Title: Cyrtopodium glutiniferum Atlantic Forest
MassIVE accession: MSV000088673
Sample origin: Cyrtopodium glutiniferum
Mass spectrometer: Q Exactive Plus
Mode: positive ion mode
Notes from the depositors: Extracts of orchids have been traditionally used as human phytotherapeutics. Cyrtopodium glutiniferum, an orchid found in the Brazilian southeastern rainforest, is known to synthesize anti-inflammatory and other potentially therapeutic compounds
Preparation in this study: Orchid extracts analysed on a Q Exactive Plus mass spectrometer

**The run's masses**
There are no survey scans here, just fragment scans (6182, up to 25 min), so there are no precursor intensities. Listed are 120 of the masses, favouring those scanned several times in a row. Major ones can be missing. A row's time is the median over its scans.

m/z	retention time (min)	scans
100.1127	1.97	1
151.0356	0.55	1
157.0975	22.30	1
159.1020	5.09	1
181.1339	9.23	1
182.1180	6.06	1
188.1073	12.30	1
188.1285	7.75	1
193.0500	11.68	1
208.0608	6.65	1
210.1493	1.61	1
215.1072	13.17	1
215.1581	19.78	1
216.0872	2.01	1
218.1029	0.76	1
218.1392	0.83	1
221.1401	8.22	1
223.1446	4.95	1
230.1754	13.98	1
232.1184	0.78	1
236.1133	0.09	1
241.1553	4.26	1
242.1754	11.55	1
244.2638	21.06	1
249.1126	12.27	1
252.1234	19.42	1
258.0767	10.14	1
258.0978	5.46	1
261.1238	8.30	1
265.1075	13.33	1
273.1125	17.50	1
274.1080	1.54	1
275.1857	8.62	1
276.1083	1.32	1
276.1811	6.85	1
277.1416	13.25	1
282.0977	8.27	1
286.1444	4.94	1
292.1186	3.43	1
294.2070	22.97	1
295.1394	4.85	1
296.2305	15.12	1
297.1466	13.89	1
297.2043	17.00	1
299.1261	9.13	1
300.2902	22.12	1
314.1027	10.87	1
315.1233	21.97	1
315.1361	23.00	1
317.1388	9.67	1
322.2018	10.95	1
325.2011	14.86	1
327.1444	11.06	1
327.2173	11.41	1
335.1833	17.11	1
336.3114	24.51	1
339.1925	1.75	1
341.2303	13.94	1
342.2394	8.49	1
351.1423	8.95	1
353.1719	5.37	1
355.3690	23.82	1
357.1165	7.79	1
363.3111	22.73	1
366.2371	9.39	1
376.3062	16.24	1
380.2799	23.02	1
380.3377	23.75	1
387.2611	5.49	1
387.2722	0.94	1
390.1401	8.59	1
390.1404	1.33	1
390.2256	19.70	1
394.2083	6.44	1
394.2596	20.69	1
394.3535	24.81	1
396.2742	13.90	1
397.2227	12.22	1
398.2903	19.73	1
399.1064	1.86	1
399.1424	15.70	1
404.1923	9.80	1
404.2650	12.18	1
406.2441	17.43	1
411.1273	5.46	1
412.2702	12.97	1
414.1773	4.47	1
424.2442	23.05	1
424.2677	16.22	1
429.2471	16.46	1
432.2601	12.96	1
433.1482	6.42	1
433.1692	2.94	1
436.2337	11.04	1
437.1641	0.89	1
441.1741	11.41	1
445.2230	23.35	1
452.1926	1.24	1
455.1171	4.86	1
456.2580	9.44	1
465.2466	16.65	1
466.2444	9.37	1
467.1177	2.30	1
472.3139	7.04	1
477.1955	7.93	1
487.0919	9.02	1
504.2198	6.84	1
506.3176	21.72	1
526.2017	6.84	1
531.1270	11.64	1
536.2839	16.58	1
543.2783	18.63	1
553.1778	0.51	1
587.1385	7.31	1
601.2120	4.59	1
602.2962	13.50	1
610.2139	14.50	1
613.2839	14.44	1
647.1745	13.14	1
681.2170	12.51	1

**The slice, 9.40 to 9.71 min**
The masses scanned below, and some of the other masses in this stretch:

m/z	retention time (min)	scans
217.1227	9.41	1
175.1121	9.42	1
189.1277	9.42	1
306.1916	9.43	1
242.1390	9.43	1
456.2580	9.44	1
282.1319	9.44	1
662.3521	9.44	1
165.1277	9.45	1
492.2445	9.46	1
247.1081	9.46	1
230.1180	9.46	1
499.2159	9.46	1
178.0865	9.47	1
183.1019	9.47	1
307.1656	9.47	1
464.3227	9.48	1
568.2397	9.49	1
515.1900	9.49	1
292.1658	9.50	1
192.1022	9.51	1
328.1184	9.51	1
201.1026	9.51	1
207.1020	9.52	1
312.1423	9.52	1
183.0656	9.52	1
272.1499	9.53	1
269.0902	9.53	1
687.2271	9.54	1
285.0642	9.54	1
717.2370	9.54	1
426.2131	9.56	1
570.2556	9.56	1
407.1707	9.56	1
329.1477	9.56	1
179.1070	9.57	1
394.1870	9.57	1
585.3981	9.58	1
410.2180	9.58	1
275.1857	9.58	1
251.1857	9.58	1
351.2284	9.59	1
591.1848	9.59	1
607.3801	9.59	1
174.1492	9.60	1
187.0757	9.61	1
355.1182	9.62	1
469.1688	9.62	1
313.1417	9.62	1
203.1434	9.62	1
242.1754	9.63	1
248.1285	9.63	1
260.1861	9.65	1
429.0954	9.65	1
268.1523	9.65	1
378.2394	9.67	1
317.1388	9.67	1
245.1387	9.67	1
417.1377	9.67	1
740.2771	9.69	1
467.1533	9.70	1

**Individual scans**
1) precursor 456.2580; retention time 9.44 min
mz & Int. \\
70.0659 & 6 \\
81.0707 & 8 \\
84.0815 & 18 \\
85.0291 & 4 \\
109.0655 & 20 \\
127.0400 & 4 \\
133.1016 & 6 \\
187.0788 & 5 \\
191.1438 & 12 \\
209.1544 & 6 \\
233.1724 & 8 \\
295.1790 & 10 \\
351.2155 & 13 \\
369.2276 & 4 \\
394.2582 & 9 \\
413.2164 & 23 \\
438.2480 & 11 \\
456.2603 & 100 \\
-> Likely formula C21H39NO8 ([M+Na]+, ion C21H39NNaO8+). Another ion of the same compound would help confirm this.
Assigned peaks: 70.0659 C4H8N+; 81.0707 C6H9+; 84.0815 C5H10N+; 85.0291 C4H5O2+; 109.0655 C7H9O+; 127.0400 C6H7O3+; 133.1016 C10H13+; 191.1438 C13H19O+; 209.1544 C13H21O2+; 351.2155 C18H32NaO5+; 369.2276 C18H34NaO6+ loss of C3H5NO2; 394.2582 C20H37NNaO5+ loss of CH2O3; 413.2164 C19H34NaO8+ loss of C2H5N; 438.2480 C21H37NNaO7+ loss of H2O; 456.2603 C21H39NNaO8+ (precursor)

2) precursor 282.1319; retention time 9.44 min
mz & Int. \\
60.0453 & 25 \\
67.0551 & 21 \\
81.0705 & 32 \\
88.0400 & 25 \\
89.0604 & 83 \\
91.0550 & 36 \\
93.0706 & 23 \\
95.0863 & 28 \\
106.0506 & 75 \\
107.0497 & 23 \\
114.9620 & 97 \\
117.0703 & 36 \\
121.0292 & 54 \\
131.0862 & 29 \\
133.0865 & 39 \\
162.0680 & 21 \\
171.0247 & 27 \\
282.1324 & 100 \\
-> Likely formula C12H21NO5 ([M+Na]+, ion C12H21NNaO5+). Likely class: Carboxylic acids and derivatives. Another ion of the same compound would help confirm this.
Assigned peaks: 60.0453 C2H6NO+; 67.0551 C5H7+; 81.0705 C6H9+; 88.0400 C3H6NO2+; 89.0604 C4H9O2+; 91.0550 C7H7+; 93.0706 C7H9+; 95.0863 C7H11+; 106.0506 C3H8NO3+; 107.0497 C7H7O+; 117.0703 C9H9+; 121.0292 C7H5O2+; 131.0862 C10H11+; 133.0865 C6H13O3+; 162.0680 C10H10O2+•; 282.1324 C12H21NNaO5+ (precursor)

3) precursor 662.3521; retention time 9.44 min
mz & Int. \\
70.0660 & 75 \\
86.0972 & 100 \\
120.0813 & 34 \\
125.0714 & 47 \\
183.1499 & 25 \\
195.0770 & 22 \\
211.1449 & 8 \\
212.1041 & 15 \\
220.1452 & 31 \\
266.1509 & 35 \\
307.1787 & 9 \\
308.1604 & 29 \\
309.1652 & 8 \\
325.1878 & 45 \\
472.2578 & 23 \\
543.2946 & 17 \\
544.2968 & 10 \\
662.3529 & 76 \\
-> Likely formula C31H47N7O9 ([M+H]+, ion C31H48N7O9+). Likely class: Carboxylic acids and derivatives.
Assigned peaks: 70.0660 C4H8N+; 86.0972 C5H12N+; 120.0813 C8H10N+; 125.0714 C6H9N2O+; 183.1499 C10H19N2O+; 195.0770 C9H11N2O3+; 211.1449 C11H19N2O2+; 212.1041 C9H14N3O3+; 220.1452 C12H18N3O+; 266.1509 C13H20N3O3+; 307.1787 C15H23N4O3+; 543.2946 C27H39N6O6+; 662.3529 C31H48N7O9+ (precursor)

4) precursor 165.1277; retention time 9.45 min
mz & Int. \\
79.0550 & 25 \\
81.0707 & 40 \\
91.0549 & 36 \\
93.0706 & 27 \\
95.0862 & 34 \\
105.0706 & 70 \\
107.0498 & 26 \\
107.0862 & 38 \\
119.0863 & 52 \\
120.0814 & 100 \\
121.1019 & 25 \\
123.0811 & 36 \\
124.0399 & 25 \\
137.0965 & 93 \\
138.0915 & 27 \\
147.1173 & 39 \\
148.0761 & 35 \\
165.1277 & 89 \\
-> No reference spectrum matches. Formula: undetermined. Mass differences fit H2O to 147.1173, C2H4 to 137.0965, C3H6 to 123.0811, C2H6O to 119.0863. Fragments with one fitting formula: 147.1173 C11H15+, 137.0965 C9H13O+, 123.0811 C8H11O+, 121.1019 C9H13+, 120.0814 C8H10N+, 119.0863 C9H11+, 107.0862 C8H11+, 107.0498 C7H7O+, 105.0706 C8H9+, 95.0862 C7H11+, 93.0706 C7H9+, 91.0549 C7H7+, 81.0707 C6H9+, 79.0550 C6H7+. Commonly read as 120.0814 (phenylalanine immonium), 91.0549 (benzyl or tropylium), though other structures fit.

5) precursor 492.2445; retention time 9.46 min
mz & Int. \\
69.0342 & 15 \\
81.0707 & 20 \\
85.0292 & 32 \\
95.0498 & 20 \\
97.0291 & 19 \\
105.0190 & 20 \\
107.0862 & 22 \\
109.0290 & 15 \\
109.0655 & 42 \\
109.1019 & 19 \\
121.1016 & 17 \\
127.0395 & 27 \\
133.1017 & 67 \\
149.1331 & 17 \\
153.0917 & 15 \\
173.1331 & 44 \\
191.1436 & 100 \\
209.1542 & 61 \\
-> Composition C22H38NO11+; not identified further.
Assigned peaks: 69.0342 C4H5O+; 81.0707 C6H9+; 85.0292 C4H5O2+; 95.0498 C6H7O+; 97.0291 C5H5O2+; 105.0190 C3H5O4+; 107.0862 C8H11+; 109.0290 C6H5O2+; 109.0655 C7H9O+; 109.1019 C8H13+; 121.1016 C9H13+; 127.0395 C6H7O3+; 133.1017 C10H13+; 149.1331 C11H17+; 153.0917 C9H13O2+; 173.1331 C13H17+; 191.1436 C13H19O+; 209.1542 C13H21O2+

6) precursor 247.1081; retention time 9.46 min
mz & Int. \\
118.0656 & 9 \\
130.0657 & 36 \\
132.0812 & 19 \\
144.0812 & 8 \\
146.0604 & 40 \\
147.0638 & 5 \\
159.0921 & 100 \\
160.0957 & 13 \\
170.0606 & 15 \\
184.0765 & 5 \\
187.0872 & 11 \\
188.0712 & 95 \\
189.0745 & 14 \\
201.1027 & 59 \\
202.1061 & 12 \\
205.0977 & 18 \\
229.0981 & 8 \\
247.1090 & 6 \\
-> Neutral formula C13H14N2O3 ([M+H]+); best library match N-Acetyltryptophan, SMILES CC(O)=NC(Cc1c[nH]c2ccccc12)C(=O)O. (Carboxylic acids and derivatives).
Assigned peaks: 118.0656 C8H8N+ (piece *c1c[nH]c2ccccc12); 130.0657 C9H8N+ indolylmethyl (quinolinium); 132.0812 C9H10N+ (piece *Cc1c[nH]c2ccccc12); 144.0812 C10H10N+; 146.0604 C9H8NO+; 159.0921 C10H11N2+ tryptophan immonium; 170.0606 C11H8NO+ loss of C2H7NO2; 184.0765 C12H10NO+ loss of CH5NO2; 187.0872 C11H11N2O+ loss of C2H4O2; 188.0712 C11H10NO2+ (piece *C(Cc1c[nH]c2ccccc12)C(=O)O); 201.1027 C12H13N2O+ loss of CH2O2; 205.0977 C11H13N2O2+ loss of C2H2O; 229.0981 C13H13N2O2+ loss of H2O; 247.1090 C13H15N2O3+ (precursor)

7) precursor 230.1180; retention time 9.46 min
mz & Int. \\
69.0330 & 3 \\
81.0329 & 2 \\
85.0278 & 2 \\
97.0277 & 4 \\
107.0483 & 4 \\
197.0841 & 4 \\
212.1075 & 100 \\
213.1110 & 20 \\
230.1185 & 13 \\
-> Tentative composition C14H16NO2+. This spectrum alone may not be enough to confirm it.
Assigned peaks: 212.1075 C14H14NO+ loss of H2O; 230.1185 C14H16NO2+ (precursor)
Structure candidates for C14H15NO2 [M+H]+, most likely first: 13% 4-[(2-hydroxy-2-phenylethyl)amino]phenol, Oc1ccc(NCC(O)c2ccccc2)cc1; 87% other

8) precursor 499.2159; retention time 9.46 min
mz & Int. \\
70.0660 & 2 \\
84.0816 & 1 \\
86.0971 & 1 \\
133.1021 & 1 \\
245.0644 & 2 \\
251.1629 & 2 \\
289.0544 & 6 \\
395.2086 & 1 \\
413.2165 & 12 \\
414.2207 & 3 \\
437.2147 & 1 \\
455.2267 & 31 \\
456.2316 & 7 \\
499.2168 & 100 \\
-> Likely formula C22H36O11 ([M+Na]+, ion C22H36NaO11+).
Assigned peaks: 245.0644 C8H14NaO7+; 251.1629 C13H24NaO3+; 289.0544 C9H14NaO9+; 413.2165 C19H34NaO8+ loss of C3H2O3; 455.2267 C21H36NaO9+ loss of CO2; 499.2168 C22H36NaO11+ (precursor)

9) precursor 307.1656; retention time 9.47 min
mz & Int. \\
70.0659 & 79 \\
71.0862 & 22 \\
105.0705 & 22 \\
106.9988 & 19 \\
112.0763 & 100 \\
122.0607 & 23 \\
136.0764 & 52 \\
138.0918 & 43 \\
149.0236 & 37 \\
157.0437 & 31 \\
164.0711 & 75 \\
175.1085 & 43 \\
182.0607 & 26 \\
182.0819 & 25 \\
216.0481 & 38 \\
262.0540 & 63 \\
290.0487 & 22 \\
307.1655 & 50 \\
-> Composition C16H23N2O4+; not identified further. Likely class: Carboxylic acids and derivatives.
Assigned peaks: 70.0659 C4H8N+; 71.0862 C5H11+; 105.0705 C8H9+; 112.0763 C6H10NO+; 122.0607 C7H8NO+; 136.0764 C8H10NO+; 138.0918 C8H12NO+; 149.0236 C8H5O3+; 164.0711 C9H10NO2+; 175.1085 C7H15N2O3+; 182.0819 C9H12NO3+; 307.1655 C16H23N2O4+ (precursor)

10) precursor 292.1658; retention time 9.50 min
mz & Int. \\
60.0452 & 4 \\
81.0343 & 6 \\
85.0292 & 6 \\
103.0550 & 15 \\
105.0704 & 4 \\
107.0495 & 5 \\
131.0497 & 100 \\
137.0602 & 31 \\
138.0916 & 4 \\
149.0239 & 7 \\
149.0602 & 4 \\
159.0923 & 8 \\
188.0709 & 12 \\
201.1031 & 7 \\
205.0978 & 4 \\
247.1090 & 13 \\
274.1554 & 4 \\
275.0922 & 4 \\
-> Ion C15H22N3O3+; neutral C15H21N3O3, RDBE 7; structure open.
Assigned peaks: 81.0343 C5H5O+; 85.0292 C4H5O2+; 103.0550 C8H7+; 105.0704 C8H9+; 107.0495 C7H7O+; 131.0497 C9H7O+; 137.0602 C8H9O2+; 149.0239 C8H5O3+; 159.0923 C10H11N2+; 188.0709 C11H10NO2+; 201.1031 C12H13N2O+ loss of C3H9NO2; 247.1090 C13H15N2O3+ loss of C2H7N

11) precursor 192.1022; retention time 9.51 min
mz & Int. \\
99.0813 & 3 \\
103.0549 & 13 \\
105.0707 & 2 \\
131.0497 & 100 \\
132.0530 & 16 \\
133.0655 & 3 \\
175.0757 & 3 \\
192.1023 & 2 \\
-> Composition C11H14NO2+; not identified further.
Assigned peaks: 103.0549 C8H7+ loss of C3H7NO2; 131.0497 C9H7O+ loss of C2H7NO; 192.1023 C11H14NO2+ (precursor)

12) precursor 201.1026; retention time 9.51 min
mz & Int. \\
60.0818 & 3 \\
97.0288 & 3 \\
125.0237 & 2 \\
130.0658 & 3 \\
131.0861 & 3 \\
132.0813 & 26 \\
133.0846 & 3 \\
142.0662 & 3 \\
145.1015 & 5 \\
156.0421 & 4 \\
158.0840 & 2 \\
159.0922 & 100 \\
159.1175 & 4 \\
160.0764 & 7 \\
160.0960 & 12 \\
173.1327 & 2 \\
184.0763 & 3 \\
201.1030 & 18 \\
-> Composition C12H13N2O+; not identified further.
Assigned peaks: 132.0813 C9H10N+ loss of C3H3NO; 145.1015 C11H13+ loss of CN2O; 159.0922 C10H11N2+ loss of C2H2O; 160.0764 C10H10NO+ loss of C2H3N; 201.1030 C12H13N2O+ (precursor)

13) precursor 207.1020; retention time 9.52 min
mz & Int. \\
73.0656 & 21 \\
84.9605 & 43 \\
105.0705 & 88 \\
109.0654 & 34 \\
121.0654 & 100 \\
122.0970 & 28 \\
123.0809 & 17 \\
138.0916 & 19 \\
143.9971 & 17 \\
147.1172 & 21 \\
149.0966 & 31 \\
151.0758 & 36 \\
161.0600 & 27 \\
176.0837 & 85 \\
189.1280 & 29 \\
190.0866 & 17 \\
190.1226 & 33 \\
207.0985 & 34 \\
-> Likely formula C12H14O3 ([M+H]+, ion C12H15O3+).
Assigned peaks: 73.0656 C4H9O+; 105.0705 C8H9+; 109.0654 C7H9O+ loss of C5H6O2; 121.0654 C8H9O+ loss of C4H6O2; 123.0809 C8H11O+ loss of C4H4O2; 149.0966 C10H13O+ loss of C2H2O2; 151.0758 C9H11O2+ loss of C3H4O; 161.0600 C10H9O2+ loss of C2H6O; 176.0837 C11H12O2+•
Structure candidates for C12H14O3 [M+H]+, most likely first: 46% Ethyl methylphenylglycidate, CCOC(=O)C1OC1(C)c1ccccc1; 4% 5,8-dimethoxy-3,4-dihydro-1H-naphthalen-2-one, COc1ccc(OC)c2c1CCC(=O)C2; 50% other

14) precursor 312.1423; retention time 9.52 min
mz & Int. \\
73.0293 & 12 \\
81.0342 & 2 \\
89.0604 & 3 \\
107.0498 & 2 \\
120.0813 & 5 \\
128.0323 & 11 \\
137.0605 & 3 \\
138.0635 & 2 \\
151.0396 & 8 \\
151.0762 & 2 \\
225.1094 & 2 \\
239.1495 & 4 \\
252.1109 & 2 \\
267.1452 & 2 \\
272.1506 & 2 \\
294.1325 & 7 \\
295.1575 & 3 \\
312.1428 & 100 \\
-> Likely formula C13H23NO6 ([M+Na]+, ion C13H23NNaO6+).
Assigned peaks: 73.0293 C3H5O2+; 81.0342 C5H5O+; 89.0604 C4H9O2+; 107.0498 C7H7O+; 120.0813 C8H10N+; 128.0323 C3H7NNaO3+; 137.0605 C8H9O2+; 151.0396 C8H7O3+; 151.0762 C9H11O2+; 272.1506 C13H22NO5+ loss of HNaO; 294.1325 C13H21NNaO5+ loss of H2O; 312.1428 C13H23NNaO6+ (precursor)
Structure candidates for C13H23NO6 [M+Na]+, most likely first: 18% O=C(O)CCCCCCCCC(=O)NC(CO)C(=O)O (in silico); 82% other

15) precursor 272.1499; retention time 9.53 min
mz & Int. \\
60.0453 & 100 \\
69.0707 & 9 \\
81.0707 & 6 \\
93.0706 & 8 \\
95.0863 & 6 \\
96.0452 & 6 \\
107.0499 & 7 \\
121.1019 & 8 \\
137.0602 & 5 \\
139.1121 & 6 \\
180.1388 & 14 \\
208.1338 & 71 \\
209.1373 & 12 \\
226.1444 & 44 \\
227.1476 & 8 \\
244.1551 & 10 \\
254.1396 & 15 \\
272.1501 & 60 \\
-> Composition C13H22NO5+; not identified further.
Assigned peaks: 60.0453 C2H6NO+; 69.0707 C5H9+; 81.0707 C6H9+; 93.0706 C7H9+; 95.0863 C7H11+; 96.0452 C5H6NO+; 107.0499 C7H7O+; 121.1019 C9H13+; 137.0602 C8H9O2+; 139.1121 C9H15O+; 180.1388 C11H18NO+ loss of C2H4O4; 208.1338 C12H18NO2+ loss of CH2O2 + H2O; 226.1444 C12H20NO3+ loss of CH2O2; 244.1551 C12H22NO4+ loss of CO; 254.1396 C13H20NO4+ loss of H2O; 272.1501 C13H22NO5+ (precursor)

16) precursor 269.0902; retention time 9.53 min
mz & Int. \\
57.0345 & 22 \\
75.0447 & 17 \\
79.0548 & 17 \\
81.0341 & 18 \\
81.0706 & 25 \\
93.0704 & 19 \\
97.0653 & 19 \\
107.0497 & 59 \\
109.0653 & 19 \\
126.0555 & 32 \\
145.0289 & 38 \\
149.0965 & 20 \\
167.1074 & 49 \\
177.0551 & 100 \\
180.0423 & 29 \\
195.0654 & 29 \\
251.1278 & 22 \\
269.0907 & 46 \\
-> Appears at about the same time as scan 6, and the two masses fit one molecule, C13H14N2O3, as [M+H]+ there and [M+Na]+ here. So this ion is probably C13H14N2NaO3+.
Assigned peaks: 57.0345 C3H5O+; 75.0447 C3H7O2+; 79.0548 C6H7+; 81.0341 C5H5O+; 81.0706 C6H9+; 93.0704 C7H9+; 97.0653 C6H9O+; 107.0497 C7H7O+; 109.0653 C7H9O+; 126.0555 C6H8NO2+; 145.0289 C9H5O2+; 149.0965 C10H13O+; 177.0551 C10H9O3+ loss of C3H5N2Na; 180.0423 C10H7NNaO+ loss of C3H7NO2; 269.0907 C13H14N2NaO3+ (precursor)

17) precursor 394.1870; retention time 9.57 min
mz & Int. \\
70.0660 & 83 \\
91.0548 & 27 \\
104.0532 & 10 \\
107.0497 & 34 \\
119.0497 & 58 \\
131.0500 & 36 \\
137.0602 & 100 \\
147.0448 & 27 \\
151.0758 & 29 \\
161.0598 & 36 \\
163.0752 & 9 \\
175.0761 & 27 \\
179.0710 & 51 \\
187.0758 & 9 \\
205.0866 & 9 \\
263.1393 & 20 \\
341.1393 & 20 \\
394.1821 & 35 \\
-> Composition C20H28NO7+; not identified further.
Assigned peaks: 91.0548 C7H7+; 107.0497 C7H7O+; 119.0497 C8H7O+; 131.0500 C9H7O+; 137.0602 C8H9O2+; 147.0448 C9H7O2+; 151.0758 C9H11O2+; 161.0598 C10H9O2+; 175.0761 C11H11O2+; 179.0710 C10H11O3+; 187.0758 C12H11O2+; 205.0866 C12H13O3+; 341.1393 C20H21O5+ loss of 2 H2O + NH3

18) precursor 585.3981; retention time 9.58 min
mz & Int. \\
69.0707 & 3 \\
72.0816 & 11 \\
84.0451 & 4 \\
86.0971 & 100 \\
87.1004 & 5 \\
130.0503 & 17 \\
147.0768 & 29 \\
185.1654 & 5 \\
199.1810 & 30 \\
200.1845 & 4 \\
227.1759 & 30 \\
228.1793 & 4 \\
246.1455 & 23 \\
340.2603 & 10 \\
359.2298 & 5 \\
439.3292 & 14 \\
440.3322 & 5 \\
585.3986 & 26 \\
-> Likely formula C28H52N6O7 ([M+H]+, ion C28H53N6O7+). Likely class: Carboxylic acids and derivatives.
Assigned peaks: 72.0816 C4H10N+; 86.0971 C5H12N+; 130.0503 C5H8NO3+; 147.0768 C5H11N2O3+; 185.1654 C10H21N2O+; 199.1810 C11H23N2O+; 227.1759 C12H23N2O2+; 246.1455 C10H20N3O4+; 359.2298 C16H31N4O5+; 439.3292 C23H43N4O4+; 585.3986 C28H53N6O7+ (precursor)

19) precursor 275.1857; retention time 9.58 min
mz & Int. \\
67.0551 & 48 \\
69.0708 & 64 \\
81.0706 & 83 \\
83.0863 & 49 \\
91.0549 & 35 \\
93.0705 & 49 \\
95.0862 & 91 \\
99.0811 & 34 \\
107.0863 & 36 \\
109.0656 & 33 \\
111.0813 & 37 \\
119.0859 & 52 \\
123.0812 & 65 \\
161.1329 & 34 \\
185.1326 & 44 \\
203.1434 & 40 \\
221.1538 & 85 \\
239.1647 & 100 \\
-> Likely formula C14H26O5 ([M+H]+, ion C14H27O5+).
Assigned peaks: 67.0551 C5H7+; 69.0708 C5H9+; 81.0706 C6H9+; 83.0863 C6H11+; 91.0549 C7H7+; 93.0705 C7H9+; 95.0862 C7H11+; 99.0811 C6H11O+; 107.0863 C8H11+; 109.0656 C7H9O+; 111.0813 C7H11O+; 119.0859 C9H11+; 123.0812 C8H11O+; 161.1329 C12H17+; 185.1326 C14H17+; 203.1434 C14H19O+; 221.1538 C14H21O2+ loss of 3 H2O; 239.1647 C14H23O3+ loss of 2 H2O

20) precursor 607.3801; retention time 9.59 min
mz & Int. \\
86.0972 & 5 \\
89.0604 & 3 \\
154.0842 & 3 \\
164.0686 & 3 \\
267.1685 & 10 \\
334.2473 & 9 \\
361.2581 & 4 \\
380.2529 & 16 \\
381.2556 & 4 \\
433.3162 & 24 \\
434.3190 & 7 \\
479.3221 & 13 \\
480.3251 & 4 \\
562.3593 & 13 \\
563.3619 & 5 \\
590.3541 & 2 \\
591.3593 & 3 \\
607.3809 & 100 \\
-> Comes out with scan 18, and the two masses fit one molecule, C28H52N6O7, as [M+H]+ there and [M+Na]+ here. That would make the ion C28H52N6NaO7+.
Assigned peaks: 86.0972 C5H12N+; 154.0842 C6H13NNaO2+; 164.0686 C7H11NNaO2+; 562.3593 C27H49N5NaO6+ loss of CH3NO; 590.3541 C28H49N5NaO7+ loss of NH3; 607.3809 C28H52N6NaO7+ (precursor)

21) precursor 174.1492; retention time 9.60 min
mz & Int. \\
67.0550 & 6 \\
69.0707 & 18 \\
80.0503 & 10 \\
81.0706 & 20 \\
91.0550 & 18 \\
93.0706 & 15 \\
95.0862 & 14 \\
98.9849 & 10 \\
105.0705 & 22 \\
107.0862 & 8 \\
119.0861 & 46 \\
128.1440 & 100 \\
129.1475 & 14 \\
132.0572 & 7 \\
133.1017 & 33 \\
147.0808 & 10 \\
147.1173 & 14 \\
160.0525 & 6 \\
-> Likely formula C9H19NO2 ([M+H]+, ion C9H20NO2+).
Assigned peaks: 67.0550 C5H7+; 69.0707 C5H9+; 80.0503 C5H6N+; 81.0706 C6H9+; 91.0550 C7H7+; 93.0706 C7H9+; 95.0862 C7H11+; 107.0862 C8H11+; 128.1440 C8H18N+ loss of CH2O2

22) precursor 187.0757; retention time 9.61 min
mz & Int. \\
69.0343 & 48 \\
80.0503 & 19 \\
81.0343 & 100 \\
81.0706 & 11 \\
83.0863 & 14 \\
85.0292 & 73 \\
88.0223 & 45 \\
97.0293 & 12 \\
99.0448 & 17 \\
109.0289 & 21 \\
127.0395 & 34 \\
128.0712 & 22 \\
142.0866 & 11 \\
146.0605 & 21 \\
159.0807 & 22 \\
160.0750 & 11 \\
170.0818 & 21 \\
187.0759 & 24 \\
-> Tentative composition C12H11O2+.
Assigned peaks: 69.0343 C4H5O+; 81.0343 C5H5O+; 85.0292 C4H5O2+; 97.0293 C5H5O2+ loss of C7H6; 99.0448 C5H7O2+ loss of C7H4; 109.0289 C6H5O2+ loss of C6H6; 159.0807 C11H11O+ loss of CO; 187.0759 C12H11O2+ (precursor)

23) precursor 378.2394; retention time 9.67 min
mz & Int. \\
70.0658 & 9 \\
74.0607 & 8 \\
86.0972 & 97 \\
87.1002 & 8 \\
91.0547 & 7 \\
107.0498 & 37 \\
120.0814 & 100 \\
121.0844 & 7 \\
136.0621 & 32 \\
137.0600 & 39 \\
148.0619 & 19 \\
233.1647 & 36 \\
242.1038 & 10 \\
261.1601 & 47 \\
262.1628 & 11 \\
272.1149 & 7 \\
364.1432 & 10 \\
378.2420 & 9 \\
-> Likely formula C20H31N3O4 ([M+H]+, ion C20H32N3O4+).
Assigned peaks: 70.0658 C4H8N+; 74.0607 C3H8NO+; 86.0972 C5H12N+; 91.0547 C7H7+; 107.0498 C7H7O+; 120.0814 C8H10N+; 136.0621 C4H10NO4+; 137.0600 C8H9O2+; 148.0619 C5H10NO4+; 378.2420 C20H32N3O4+ (precursor)
Structure candidates for C20H31N3O4 [M+H]+, most likely first: 12% Ile-Phe-Val, CCC(C)C(N)C(=O)NC(Cc1ccccc1)C(=O)NC(C(=O)O)C(C)C; 88% other

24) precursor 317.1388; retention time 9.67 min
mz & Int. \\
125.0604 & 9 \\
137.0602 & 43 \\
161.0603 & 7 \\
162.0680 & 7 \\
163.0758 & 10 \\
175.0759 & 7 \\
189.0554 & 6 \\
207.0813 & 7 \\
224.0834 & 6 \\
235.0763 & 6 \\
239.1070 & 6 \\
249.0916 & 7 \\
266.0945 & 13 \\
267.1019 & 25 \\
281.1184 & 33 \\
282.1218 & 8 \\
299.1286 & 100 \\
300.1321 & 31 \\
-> Composition C18H21O5+; not identified further.
Assigned peaks: 125.0604 C7H9O2+; 137.0602 C8H9O2+; 161.0603 C10H9O2+; 163.0758 C10H11O2+; 175.0759 C11H11O2+; 189.0554 C11H9O3+; 207.0813 C15H11O+; 235.0763 C16H11O2+; 239.1070 C16H15O2+ loss of C2H6O3; 249.0916 C17H13O2+; 266.0945 C17H14O3+•; 281.1184 C18H17O3+ loss of 2 H2O; 299.1286 C18H19O4+ loss of H2O

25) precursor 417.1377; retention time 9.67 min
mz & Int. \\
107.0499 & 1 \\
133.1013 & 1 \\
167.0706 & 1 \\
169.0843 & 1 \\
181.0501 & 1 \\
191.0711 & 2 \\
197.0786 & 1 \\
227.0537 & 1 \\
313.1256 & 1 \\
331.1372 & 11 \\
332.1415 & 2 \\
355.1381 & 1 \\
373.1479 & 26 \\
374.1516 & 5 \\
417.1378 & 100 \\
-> Likely formula C16H26O11 ([M+Na]+, ion C16H26NaO11+).
Assigned peaks: 169.0843 C7H14NaO3+; 191.0711 C11H11O3+; 227.0537 C8H12NaO6+; 331.1372 C13H24NaO8+ loss of C3H2O3; 373.1479 C15H26NaO9+ loss of CO2; 417.1378 C16H26NaO11+ (precursor)

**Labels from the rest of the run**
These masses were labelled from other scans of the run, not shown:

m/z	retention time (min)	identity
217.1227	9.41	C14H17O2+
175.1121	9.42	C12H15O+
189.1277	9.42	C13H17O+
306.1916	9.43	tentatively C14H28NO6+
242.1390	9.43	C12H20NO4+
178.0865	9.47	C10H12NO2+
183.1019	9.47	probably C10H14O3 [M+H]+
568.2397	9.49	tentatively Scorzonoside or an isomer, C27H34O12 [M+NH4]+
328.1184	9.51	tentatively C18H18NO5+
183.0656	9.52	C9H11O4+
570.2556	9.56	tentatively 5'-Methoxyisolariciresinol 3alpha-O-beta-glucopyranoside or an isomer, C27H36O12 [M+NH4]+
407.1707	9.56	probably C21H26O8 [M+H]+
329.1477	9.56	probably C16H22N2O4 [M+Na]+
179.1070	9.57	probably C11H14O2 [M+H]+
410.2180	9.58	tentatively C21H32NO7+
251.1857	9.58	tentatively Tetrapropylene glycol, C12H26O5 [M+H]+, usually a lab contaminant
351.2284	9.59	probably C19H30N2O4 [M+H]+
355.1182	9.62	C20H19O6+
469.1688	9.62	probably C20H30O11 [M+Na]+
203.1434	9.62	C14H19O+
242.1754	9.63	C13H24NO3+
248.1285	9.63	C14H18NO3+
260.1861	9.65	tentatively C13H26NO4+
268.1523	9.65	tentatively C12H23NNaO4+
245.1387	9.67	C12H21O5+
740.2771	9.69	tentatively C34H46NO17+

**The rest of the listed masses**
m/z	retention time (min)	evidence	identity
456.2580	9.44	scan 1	probably C21H39NO8 [M+Na]+
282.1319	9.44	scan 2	probably C12H21NO5 [M+Na]+
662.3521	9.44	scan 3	probably C31H47N7O9 [M+H]+
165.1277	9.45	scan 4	unknown
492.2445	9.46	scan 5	C22H38NO11+
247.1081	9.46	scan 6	putatively N-Acetyltryptophan, C13H14N2O3 [M+H]+
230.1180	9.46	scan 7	tentatively C14H16NO2+
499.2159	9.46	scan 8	probably C22H36O11 [M+Na]+
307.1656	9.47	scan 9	C16H23N2O4+
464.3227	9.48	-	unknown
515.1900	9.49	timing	probably [M+K]+ of the molecule that gives 499.2159 (C22H36O11)
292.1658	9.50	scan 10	C15H22N3O3+
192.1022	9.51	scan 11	C11H14NO2+
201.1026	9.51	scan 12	C12H13N2O+
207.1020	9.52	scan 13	probably C12H14O3 [M+H]+
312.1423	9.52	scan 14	probably C13H23NO6 [M+Na]+
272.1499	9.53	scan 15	C13H22NO5+
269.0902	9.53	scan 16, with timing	probably [M+Na]+ of the molecule that gives 247.1081 (putatively N-Acetyltryptophan)
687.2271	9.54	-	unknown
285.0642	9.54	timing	probably [M+K]+ of the molecule that gives 247.1081 (putatively N-Acetyltryptophan)
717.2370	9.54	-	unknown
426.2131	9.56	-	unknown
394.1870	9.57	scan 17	C20H28NO7+
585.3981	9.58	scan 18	probably C28H52N6O7 [M+H]+
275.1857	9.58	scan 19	probably C14H26O5 [M+H]+
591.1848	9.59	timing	probably [M+K]+ of the molecule that gives 570.2556 (C27H36O12)
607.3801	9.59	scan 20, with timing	probably [M+Na]+ of the molecule that gives 585.3981 (C28H52N6O7)
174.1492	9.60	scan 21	probably C9H19NO2 [M+H]+
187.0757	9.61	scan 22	tentatively C12H11O2+
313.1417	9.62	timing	probably [M+K]+ of the molecule that gives 275.1857 (C14H26O5)
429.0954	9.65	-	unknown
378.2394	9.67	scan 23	probably C20H31N3O4 [M+H]+
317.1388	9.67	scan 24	C18H21O5+
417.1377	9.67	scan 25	probably C16H26O11 [M+Na]+
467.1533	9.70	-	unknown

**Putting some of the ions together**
- At 9.46 min, 3 masses probably come from one molecule, putatively N-Acetyltryptophan (C13H14N2O3): 247.1081 [M+H]+, 269.0902 [M+Na]+ and 285.0642 [M+K]+.
- At 9.46 min, 2 masses probably come from one molecule, C22H36O11: 499.2159 [M+Na]+ and 515.1900 [M+K]+.
- At 9.56 min, 2 masses probably come from one molecule, tentatively 5'-Methoxyisolariciresinol 3alpha-O-beta-glucopyranoside or an isomer (C27H36O12): 570.2556 [M+NH4]+ and 591.1848 [M+K]+.
- At 9.58 min, 2 masses probably come from one molecule, C28H52N6O7: 585.3981 [M+H]+ and 607.3801 [M+Na]+.
- At 9.58 min, 2 masses probably come from one molecule, C14H26O5: 275.1857 [M+H]+ and 313.1417 [M+K]+.